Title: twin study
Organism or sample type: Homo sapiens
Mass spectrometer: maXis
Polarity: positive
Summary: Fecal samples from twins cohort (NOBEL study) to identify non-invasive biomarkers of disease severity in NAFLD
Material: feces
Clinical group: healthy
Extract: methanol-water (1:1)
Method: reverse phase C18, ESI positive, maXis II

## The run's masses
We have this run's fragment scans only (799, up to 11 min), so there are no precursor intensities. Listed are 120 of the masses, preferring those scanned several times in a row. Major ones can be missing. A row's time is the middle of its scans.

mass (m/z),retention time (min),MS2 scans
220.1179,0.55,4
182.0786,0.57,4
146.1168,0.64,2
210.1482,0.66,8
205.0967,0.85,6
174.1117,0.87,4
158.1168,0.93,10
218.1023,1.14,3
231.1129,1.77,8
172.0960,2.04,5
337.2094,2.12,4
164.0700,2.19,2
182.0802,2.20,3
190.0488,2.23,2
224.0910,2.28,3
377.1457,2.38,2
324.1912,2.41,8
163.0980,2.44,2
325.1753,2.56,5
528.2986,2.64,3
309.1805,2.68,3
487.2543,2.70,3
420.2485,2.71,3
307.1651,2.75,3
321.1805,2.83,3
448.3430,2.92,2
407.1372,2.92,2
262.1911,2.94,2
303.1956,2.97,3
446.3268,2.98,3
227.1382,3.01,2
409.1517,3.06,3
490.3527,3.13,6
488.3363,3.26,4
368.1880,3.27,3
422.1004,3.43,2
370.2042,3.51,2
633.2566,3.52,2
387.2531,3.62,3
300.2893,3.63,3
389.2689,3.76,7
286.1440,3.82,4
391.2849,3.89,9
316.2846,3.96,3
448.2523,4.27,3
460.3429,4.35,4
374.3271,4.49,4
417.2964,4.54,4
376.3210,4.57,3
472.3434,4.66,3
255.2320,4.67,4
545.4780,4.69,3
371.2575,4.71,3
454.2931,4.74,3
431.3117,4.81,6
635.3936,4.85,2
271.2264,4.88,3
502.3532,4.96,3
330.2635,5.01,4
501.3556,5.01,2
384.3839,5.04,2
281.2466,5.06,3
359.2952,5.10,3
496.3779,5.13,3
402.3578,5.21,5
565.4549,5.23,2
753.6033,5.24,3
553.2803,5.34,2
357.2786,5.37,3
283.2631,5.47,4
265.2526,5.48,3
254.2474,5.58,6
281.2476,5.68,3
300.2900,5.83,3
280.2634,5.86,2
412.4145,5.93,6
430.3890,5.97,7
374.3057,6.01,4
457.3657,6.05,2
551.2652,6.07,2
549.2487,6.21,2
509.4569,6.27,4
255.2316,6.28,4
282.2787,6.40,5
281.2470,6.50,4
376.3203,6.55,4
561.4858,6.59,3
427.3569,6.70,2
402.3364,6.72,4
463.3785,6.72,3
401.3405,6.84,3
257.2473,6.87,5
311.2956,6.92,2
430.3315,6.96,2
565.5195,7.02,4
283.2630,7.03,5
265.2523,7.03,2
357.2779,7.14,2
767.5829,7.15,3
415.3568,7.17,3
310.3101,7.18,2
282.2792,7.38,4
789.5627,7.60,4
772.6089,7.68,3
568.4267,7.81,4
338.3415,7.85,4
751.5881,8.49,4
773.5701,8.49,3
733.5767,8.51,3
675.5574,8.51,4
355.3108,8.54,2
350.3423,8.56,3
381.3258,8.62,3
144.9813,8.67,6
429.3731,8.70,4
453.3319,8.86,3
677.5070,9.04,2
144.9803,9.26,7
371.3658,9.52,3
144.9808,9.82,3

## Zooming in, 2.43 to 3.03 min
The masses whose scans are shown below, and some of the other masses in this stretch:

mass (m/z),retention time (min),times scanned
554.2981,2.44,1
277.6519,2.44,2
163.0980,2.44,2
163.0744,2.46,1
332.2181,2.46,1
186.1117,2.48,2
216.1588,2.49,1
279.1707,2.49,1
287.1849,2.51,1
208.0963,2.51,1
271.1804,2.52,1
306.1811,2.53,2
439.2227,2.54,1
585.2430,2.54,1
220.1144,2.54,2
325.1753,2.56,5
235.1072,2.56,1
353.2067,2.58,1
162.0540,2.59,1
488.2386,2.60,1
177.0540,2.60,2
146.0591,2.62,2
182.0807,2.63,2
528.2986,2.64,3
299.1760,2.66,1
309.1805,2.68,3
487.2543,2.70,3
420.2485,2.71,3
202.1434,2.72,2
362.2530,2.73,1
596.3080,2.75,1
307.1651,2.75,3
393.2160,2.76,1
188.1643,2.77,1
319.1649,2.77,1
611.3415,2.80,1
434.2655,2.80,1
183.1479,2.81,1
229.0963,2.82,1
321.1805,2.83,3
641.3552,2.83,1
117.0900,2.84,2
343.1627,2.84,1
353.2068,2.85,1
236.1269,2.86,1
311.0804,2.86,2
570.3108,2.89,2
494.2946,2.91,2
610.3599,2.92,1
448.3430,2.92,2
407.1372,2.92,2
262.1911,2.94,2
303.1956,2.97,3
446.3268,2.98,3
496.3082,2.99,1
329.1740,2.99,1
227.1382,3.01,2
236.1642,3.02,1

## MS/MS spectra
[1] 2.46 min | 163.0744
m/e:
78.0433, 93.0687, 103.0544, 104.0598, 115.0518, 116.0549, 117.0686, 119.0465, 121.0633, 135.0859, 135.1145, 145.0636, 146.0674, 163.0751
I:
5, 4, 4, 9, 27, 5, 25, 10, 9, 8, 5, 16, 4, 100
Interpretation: Ion formula probably C10H11O2+.

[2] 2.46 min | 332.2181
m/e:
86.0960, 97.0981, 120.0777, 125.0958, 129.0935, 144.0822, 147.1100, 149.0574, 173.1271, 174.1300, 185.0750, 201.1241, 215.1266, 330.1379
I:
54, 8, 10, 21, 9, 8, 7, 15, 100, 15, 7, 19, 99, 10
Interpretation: Ion formula probably C15H30N3O5+. (p = 0.53).
Assigned peaks:
- 215.1266 C11H19O4+
- 201.1241 C12H15N3+•
- 173.1271 C8H17N2O2+
- 149.0574 C7H7N3O+•
- 125.0958 C8H13O+
- 86.0960 C5H12N+
Chance of each structure for C15H29N3O5 [M+H]+:
- Ser-Leu-Leu, CC(C)CC(NC(=O)C(CC(C)C)NC(=O)C(N)CO)C(=O)O, p=0.22
- Ser-Ile-Ile, CCC(C)C(NC(=O)C(NC(=O)C(N)CO)C(C)CC)C(=O)O, p=0.06
- Ser-Ile-Leu, CCC(C)C(NC(=O)C(N)CO)C(=O)NC(CC(C)C)C(=O)O, p=0.06
- Thr-Val-Ile, CCC(C)C(NC(=O)C(NC(=O)C(N)C(C)O)C(C)C)C(=O)O, p=0.06
- Ser-Leu-Ile, CCC(C)C(NC(=O)C(CC(C)C)NC(=O)C(N)CO)C(=O)O, p=0.03
- not listed, p=0.57

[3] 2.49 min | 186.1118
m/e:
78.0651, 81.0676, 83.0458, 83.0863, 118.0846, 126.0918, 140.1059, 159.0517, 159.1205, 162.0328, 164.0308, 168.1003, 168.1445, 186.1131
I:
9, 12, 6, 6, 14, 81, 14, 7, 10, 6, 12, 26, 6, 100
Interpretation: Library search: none. No confident formula. Precursor loses H2O to 168.1003, CH2O2 to 140.1059.

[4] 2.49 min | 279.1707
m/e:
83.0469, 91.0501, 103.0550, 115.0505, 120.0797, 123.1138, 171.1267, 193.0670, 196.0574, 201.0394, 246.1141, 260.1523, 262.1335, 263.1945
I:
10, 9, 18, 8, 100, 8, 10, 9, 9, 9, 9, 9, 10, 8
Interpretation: Likely formula C15H22N2O3 ([M+H]+, ion C15H23N2O3+). (p = 0.77). Likely class: Carboxylic acids and derivatives.
Assigned peaks:
- 120.0797 C8H10N+
- 115.0505 C4H7N2O2+
- 91.0501 C2H7N2O2+

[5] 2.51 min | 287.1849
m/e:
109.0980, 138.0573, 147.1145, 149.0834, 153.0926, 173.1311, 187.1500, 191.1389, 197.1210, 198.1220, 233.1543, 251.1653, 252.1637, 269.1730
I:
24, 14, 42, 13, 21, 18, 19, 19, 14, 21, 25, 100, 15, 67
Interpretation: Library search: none. No confident formula. Precursor loses H2O to 269.1730.

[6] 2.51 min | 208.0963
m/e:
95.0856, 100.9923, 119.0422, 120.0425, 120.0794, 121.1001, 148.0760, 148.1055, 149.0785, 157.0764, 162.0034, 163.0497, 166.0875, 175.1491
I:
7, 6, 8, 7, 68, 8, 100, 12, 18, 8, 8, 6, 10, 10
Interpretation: The ion is C11H14NO3+. This scan alone may not settle the call.

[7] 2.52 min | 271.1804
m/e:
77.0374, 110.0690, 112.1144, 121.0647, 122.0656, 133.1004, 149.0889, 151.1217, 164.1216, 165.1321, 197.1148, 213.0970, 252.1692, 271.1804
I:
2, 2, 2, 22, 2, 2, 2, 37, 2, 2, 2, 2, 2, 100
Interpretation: Likely formula C17H22N2O ([M+H]+, ion C17H23N2O+). (p = 0.76).
Assigned peaks:
- 271.1804 C17H23N2O+ (precursor)
- 151.1217 C9H15N2+
- 133.1004 C10H13+
- 121.0647 C8H9O+
- 77.0374 C6H5+
Chance of each structure for C17H22N2O [M+H]+:
- 4-[2-[(5-tert-butyl-2-pyridinyl)amino]ethyl]phenol, CC(C)(C)c1ccc(NCCc2ccc(O)cc2)nc1, p=0.15
- not listed, p=0.85

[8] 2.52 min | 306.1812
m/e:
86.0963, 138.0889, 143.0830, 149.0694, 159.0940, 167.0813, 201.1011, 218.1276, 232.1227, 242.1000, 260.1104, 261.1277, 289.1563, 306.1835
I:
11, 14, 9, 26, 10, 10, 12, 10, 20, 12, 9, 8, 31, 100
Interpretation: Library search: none. No confident formula. By mass alone: 86.0963 C5H12N+. Possible markers: 86.0963 (leucine or isoleucine immonium).

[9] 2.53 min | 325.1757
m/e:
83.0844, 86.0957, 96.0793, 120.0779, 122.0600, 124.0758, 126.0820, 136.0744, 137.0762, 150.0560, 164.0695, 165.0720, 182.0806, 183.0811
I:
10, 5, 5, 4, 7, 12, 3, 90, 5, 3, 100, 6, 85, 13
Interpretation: Likely formula C16H24N2O5 ([M+H]+, ion C16H25N2O5+). This scan alone may not settle the call. (p = 0.73).
Assigned peaks:
- 182.0806 C9H12NO3+
- 164.0695 C9H10NO2+
- 136.0744 C8H10NO+
- 124.0758 C7H10NO+
- 122.0600 C7H8NO+
- 86.0957 C5H12N+
- 83.0844 C6H11+

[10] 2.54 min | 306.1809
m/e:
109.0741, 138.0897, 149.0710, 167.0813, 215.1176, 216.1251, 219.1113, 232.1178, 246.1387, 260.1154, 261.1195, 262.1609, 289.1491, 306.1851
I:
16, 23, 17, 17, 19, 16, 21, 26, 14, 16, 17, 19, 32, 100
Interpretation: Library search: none. No confident formula. Precursor loses C3H9NO2 to 215.1176.

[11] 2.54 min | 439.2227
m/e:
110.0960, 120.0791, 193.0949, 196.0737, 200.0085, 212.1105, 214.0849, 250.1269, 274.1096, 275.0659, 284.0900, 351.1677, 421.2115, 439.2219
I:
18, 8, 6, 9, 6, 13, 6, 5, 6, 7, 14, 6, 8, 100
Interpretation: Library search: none. No confident formula. Precursor loses H2O to 421.2115. By mass alone: 110.0960 C7H12N+.

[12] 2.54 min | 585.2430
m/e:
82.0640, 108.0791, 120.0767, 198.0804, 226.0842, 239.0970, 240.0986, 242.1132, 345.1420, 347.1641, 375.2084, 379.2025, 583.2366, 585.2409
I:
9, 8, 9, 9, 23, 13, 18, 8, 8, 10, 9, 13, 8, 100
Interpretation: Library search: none. No confident formula. By mass alone: 82.0640 C5H8N+.

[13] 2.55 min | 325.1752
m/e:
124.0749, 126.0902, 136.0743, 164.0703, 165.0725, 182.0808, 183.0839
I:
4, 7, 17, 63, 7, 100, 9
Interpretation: Likely formula C16H24N2O5 ([M+H]+, ion C16H25N2O5+). This scan alone may not settle the call. (p = 0.73).
Assigned peaks:
- 182.0808 C9H12NO3+
- 164.0703 C9H10NO2+
- 136.0743 C8H10NO+
- 126.0902 C7H12NO+

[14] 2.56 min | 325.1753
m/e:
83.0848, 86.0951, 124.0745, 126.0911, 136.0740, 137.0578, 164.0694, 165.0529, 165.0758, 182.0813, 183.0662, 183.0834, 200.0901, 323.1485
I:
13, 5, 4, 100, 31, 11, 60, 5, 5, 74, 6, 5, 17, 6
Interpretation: Ion formula probably C16H25N2O5+. This scan alone may not settle the call. (p = 0.71).
Assigned peaks:
- 200.0901 C9H14NO4+
- 165.0758 C6H13O5+
- 165.0529 C9H9O3+
- 164.0694 C9H10NO2+
- 136.0740 C8H10NO+
- 126.0911 C7H12NO+
- 124.0745 C7H10NO+
- 86.0951 C5H12N+
- 83.0848 C6H11+

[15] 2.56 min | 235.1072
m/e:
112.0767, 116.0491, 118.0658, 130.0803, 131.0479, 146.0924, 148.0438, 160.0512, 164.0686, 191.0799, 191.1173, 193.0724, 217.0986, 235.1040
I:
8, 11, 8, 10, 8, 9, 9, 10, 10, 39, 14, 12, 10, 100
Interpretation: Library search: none. Ranked ion formulas (unconfirmed): C12H15N2O3+ 0.91. If right, neutral C12H14N2O3, [M+H]+. Under C12H15N2O3+: assigned product ions: 191.1173 C11H15N2O+, 191.0799 C10H11N2O2+, 131.0479 C9H7O+, 116.0491 C8H6N+. Precursor loses CO2 to 191.1173.

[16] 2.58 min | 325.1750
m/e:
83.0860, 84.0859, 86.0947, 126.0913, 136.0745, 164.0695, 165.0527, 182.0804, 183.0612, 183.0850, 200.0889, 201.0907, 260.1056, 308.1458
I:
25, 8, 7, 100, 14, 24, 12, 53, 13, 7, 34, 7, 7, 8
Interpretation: Ion formula probably C16H25N2O5+. This scan alone may not settle the call. (p = 0.71).
Assigned peaks:
- 182.0804 C9H12NO3+
- 164.0695 C9H10NO2+
- 136.0745 C8H10NO+
- 126.0913 C7H12NO+
- 83.0860 C6H11+

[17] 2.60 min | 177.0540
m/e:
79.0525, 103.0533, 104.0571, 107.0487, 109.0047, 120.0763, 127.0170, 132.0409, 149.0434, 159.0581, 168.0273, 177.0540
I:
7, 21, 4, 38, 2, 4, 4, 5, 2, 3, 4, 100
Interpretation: Likely formula C10H8O3 ([M+H]+, ion C10H9O3+). (p = 0.82).
Assigned peaks:
- 177.0540 C10H9O3+ (precursor)
- 107.0487 C7H7O+
- 103.0533 C8H7+
Chance of each structure for C10H8O3 [M+H]+:
- 5-hydroxy-3,4-dihydronaphthalene-1,2-dione, O=C1CCc2c(O)cccc2C1=O, p=0.13
- 4-(2-hydroxyphenyl)but-2-ynoic acid, O=C(O)C#CCc1ccccc1O, p=0.05
- 3-oxo-4H-chromene-2-carbaldehyde, O=CC1Oc2ccccc2CC1=O, p=0.05
- not listed, p=0.77

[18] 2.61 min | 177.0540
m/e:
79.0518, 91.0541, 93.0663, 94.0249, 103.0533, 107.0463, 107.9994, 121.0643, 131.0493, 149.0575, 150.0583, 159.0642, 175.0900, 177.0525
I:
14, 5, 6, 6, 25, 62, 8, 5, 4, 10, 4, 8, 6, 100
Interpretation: Ion formula probably C10H9O3+. This scan alone may not settle the call.

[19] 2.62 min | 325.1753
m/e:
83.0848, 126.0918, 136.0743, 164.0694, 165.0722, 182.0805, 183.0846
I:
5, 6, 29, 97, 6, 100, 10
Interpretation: Ion formula probably C16H25N2O5+. This scan alone may not settle the call. (p = 0.71).
Assigned peaks:
- 182.0805 C9H12NO3+
- 164.0694 C9H10NO2+
- 136.0743 C8H10NO+
- 83.0848 C6H11+

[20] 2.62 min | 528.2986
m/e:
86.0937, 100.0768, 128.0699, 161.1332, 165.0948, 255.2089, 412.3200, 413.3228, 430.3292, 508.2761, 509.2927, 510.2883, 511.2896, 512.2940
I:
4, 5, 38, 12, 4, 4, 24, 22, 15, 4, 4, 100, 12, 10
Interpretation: Likely formula C27H45NO7S ([M+H]+, ion C27H46NO7S+).

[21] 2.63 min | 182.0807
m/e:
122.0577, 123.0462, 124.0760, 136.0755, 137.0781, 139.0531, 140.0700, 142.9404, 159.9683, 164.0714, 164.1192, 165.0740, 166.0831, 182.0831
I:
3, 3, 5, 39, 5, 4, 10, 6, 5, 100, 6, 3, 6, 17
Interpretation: The ion is C9H12NO3+. This scan alone may not settle the call.

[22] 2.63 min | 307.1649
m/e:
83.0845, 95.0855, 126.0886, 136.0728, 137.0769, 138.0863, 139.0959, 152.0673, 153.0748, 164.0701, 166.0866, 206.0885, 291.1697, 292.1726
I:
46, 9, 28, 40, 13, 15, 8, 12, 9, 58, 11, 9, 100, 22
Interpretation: Ion formula probably C16H23N2O4+.

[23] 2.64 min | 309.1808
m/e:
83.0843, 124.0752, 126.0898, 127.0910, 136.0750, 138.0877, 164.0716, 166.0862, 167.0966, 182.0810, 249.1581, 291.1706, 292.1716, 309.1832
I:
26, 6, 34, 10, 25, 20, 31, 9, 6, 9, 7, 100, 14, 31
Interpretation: Ion formula probably C16H25N2O4+. This scan alone may not settle the call.

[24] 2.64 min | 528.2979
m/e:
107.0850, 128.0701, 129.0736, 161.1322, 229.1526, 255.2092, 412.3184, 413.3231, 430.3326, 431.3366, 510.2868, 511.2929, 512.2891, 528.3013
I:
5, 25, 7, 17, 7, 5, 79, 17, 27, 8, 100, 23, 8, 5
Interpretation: Likely formula C27H45NO7S ([M+H]+, ion C27H46NO7S+).

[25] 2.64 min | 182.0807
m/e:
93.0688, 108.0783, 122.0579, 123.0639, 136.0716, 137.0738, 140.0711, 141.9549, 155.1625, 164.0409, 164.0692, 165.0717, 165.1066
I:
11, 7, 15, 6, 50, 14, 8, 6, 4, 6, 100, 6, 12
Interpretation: Likely formula C9H11NO3 ([M+H]+, ion C9H12NO3+). This scan alone may not settle the call. (p = 0.84).
Assigned peaks:
- 164.0692 C9H10NO2+
- 93.0688 C7H9+

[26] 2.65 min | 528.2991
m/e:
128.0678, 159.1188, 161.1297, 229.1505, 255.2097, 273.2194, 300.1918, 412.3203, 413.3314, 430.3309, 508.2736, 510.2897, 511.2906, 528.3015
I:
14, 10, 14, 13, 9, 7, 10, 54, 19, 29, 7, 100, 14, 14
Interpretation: The ion is C27H46NO7S+. This scan alone may not settle the call.

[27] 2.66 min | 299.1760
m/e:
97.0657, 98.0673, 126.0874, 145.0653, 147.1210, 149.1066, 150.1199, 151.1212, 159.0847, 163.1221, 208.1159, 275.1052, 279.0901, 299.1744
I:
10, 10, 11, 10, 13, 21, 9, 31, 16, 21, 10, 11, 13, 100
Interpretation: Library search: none. No confident formula. By mass alone: 163.1221 C10H15N2+, 149.1066 C9H13N2+.

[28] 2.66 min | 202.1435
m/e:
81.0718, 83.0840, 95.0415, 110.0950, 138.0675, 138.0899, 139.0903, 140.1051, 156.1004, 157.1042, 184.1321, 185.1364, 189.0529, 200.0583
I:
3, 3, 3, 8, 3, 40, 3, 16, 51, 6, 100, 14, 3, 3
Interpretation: Likely formula C10H19NO3 ([M+H]+, ion C10H20NO3+). This scan alone may not settle the call. (p = 0.75).
Assigned peaks:
- 184.1321 C10H18NO2+
- 156.1004 C8H14NO2+
- 138.0899 C8H12NO+
- 110.0950 C7H12N+

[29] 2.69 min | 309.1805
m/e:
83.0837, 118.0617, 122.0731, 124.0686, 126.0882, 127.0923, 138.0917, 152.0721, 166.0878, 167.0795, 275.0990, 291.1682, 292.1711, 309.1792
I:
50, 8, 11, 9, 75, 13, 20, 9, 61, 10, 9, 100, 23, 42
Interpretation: The ion is C16H25N2O4+. This scan alone may not settle the call.

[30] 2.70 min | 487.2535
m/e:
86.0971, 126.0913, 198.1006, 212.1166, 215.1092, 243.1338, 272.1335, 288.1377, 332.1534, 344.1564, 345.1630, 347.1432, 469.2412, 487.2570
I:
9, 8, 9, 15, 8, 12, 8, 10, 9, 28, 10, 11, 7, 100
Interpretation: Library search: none. No confident formula. Precursor loses H2O to 469.2412. By mass alone: 126.0913 C7H12NO+.

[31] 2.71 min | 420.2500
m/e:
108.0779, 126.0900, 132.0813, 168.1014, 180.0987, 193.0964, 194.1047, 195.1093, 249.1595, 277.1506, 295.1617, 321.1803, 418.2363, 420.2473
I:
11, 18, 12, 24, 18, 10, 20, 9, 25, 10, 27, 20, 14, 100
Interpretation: Ion formula probably C22H34N3O5+. This scan alone may not settle the call. (p = 0.71).
Assigned peaks:
- 420.2473 C22H34N3O5+ (precursor)
- 321.1803 C17H25N2O4+
- 249.1595 C14H21N2O2+
- 194.1047 C10H14N2O2+•
- 193.0964 C10H13N2O2+
- 168.1014 C9H14NO2+
- 126.0900 C7H12NO+

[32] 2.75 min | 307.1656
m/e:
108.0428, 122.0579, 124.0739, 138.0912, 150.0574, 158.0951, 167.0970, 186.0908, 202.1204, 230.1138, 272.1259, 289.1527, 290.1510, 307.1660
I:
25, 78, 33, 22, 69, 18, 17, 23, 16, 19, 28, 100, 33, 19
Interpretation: Ion formula probably C16H23N2O4+. This scan alone may not settle the call.

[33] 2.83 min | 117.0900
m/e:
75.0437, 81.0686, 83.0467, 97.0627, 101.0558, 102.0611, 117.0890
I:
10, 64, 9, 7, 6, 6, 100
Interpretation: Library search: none. No confident formula. Precursor loses 2 H2O to 81.0686, C3H6 to 75.0437. By mass alone: 75.0437 C3H7O2+.

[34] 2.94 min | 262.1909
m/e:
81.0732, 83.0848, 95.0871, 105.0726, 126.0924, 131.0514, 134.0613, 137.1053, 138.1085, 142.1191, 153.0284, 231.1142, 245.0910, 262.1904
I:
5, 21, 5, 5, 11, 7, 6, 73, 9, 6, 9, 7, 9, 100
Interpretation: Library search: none. No confident formula. By mass alone: 83.0848 C6H11+.

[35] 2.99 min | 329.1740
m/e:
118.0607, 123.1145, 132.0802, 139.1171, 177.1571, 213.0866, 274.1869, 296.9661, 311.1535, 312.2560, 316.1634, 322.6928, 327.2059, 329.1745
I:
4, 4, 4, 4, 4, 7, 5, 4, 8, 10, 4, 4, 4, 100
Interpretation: Ion formula probably C20H25O4+.

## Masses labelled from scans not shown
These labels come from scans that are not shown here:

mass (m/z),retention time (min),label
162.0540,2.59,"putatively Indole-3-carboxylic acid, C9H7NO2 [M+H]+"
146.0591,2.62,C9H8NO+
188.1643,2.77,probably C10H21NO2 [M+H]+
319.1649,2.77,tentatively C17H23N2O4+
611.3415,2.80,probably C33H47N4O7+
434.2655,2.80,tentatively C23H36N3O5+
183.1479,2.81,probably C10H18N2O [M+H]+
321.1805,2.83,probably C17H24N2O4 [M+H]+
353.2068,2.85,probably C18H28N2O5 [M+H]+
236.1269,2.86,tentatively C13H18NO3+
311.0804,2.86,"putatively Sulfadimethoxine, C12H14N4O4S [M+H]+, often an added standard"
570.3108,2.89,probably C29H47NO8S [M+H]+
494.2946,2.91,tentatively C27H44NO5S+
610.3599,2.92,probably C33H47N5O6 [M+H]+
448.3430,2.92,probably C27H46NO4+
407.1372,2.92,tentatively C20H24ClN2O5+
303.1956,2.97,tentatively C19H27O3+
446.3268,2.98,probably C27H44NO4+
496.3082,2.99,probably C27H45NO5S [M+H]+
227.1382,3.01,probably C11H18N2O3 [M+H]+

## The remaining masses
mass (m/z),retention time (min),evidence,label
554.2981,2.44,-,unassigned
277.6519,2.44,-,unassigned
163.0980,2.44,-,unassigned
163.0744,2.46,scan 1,tentatively C10H11O2+
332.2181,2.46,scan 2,tentatively C15H30N3O5+
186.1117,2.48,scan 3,unassigned
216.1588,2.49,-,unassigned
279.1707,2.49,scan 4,probably C15H22N2O3 [M+H]+
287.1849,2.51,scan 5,unassigned
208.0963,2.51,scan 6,probably C11H14NO3+
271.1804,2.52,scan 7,probably C17H22N2O [M+H]+
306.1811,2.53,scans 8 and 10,unassigned
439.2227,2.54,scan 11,unassigned
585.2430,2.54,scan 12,unassigned
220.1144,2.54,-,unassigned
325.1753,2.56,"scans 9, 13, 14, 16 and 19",probably C16H24N2O5 [M+H]+
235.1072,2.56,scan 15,unassigned
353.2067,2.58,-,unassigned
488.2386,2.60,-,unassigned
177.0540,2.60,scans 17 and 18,probably C10H8O3 [M+H]+
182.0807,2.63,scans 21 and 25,probably C9H11NO3 [M+H]+
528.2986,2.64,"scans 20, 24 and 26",probably C27H45NO7S [M+H]+
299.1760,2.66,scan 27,unassigned
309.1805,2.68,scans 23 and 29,tentatively C16H25N2O4+
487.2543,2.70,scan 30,unassigned
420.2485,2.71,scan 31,tentatively C22H34N3O5+
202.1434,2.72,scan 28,probably C10H19NO3 [M+H]+
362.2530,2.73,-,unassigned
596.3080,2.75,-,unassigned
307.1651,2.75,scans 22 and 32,tentatively C16H23N2O4+
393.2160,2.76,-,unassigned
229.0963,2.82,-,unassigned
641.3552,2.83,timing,probably [2M+H]+ of the molecule that gives 321.1805 (C17H24N2O4)
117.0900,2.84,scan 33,unassigned
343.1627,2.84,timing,probably [M+Na]+ of the molecule that gives 321.1805 (C17H24N2O4)
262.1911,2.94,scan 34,unassigned
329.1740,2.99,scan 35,tentatively C20H25O4+
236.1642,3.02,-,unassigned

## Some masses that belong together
- At 2.83 min, 3 masses probably come from one molecule, C17H24N2O4: 321.1805 [M+H]+, 343.1627 [M+Na]+ and 641.3552 [2M+H]+.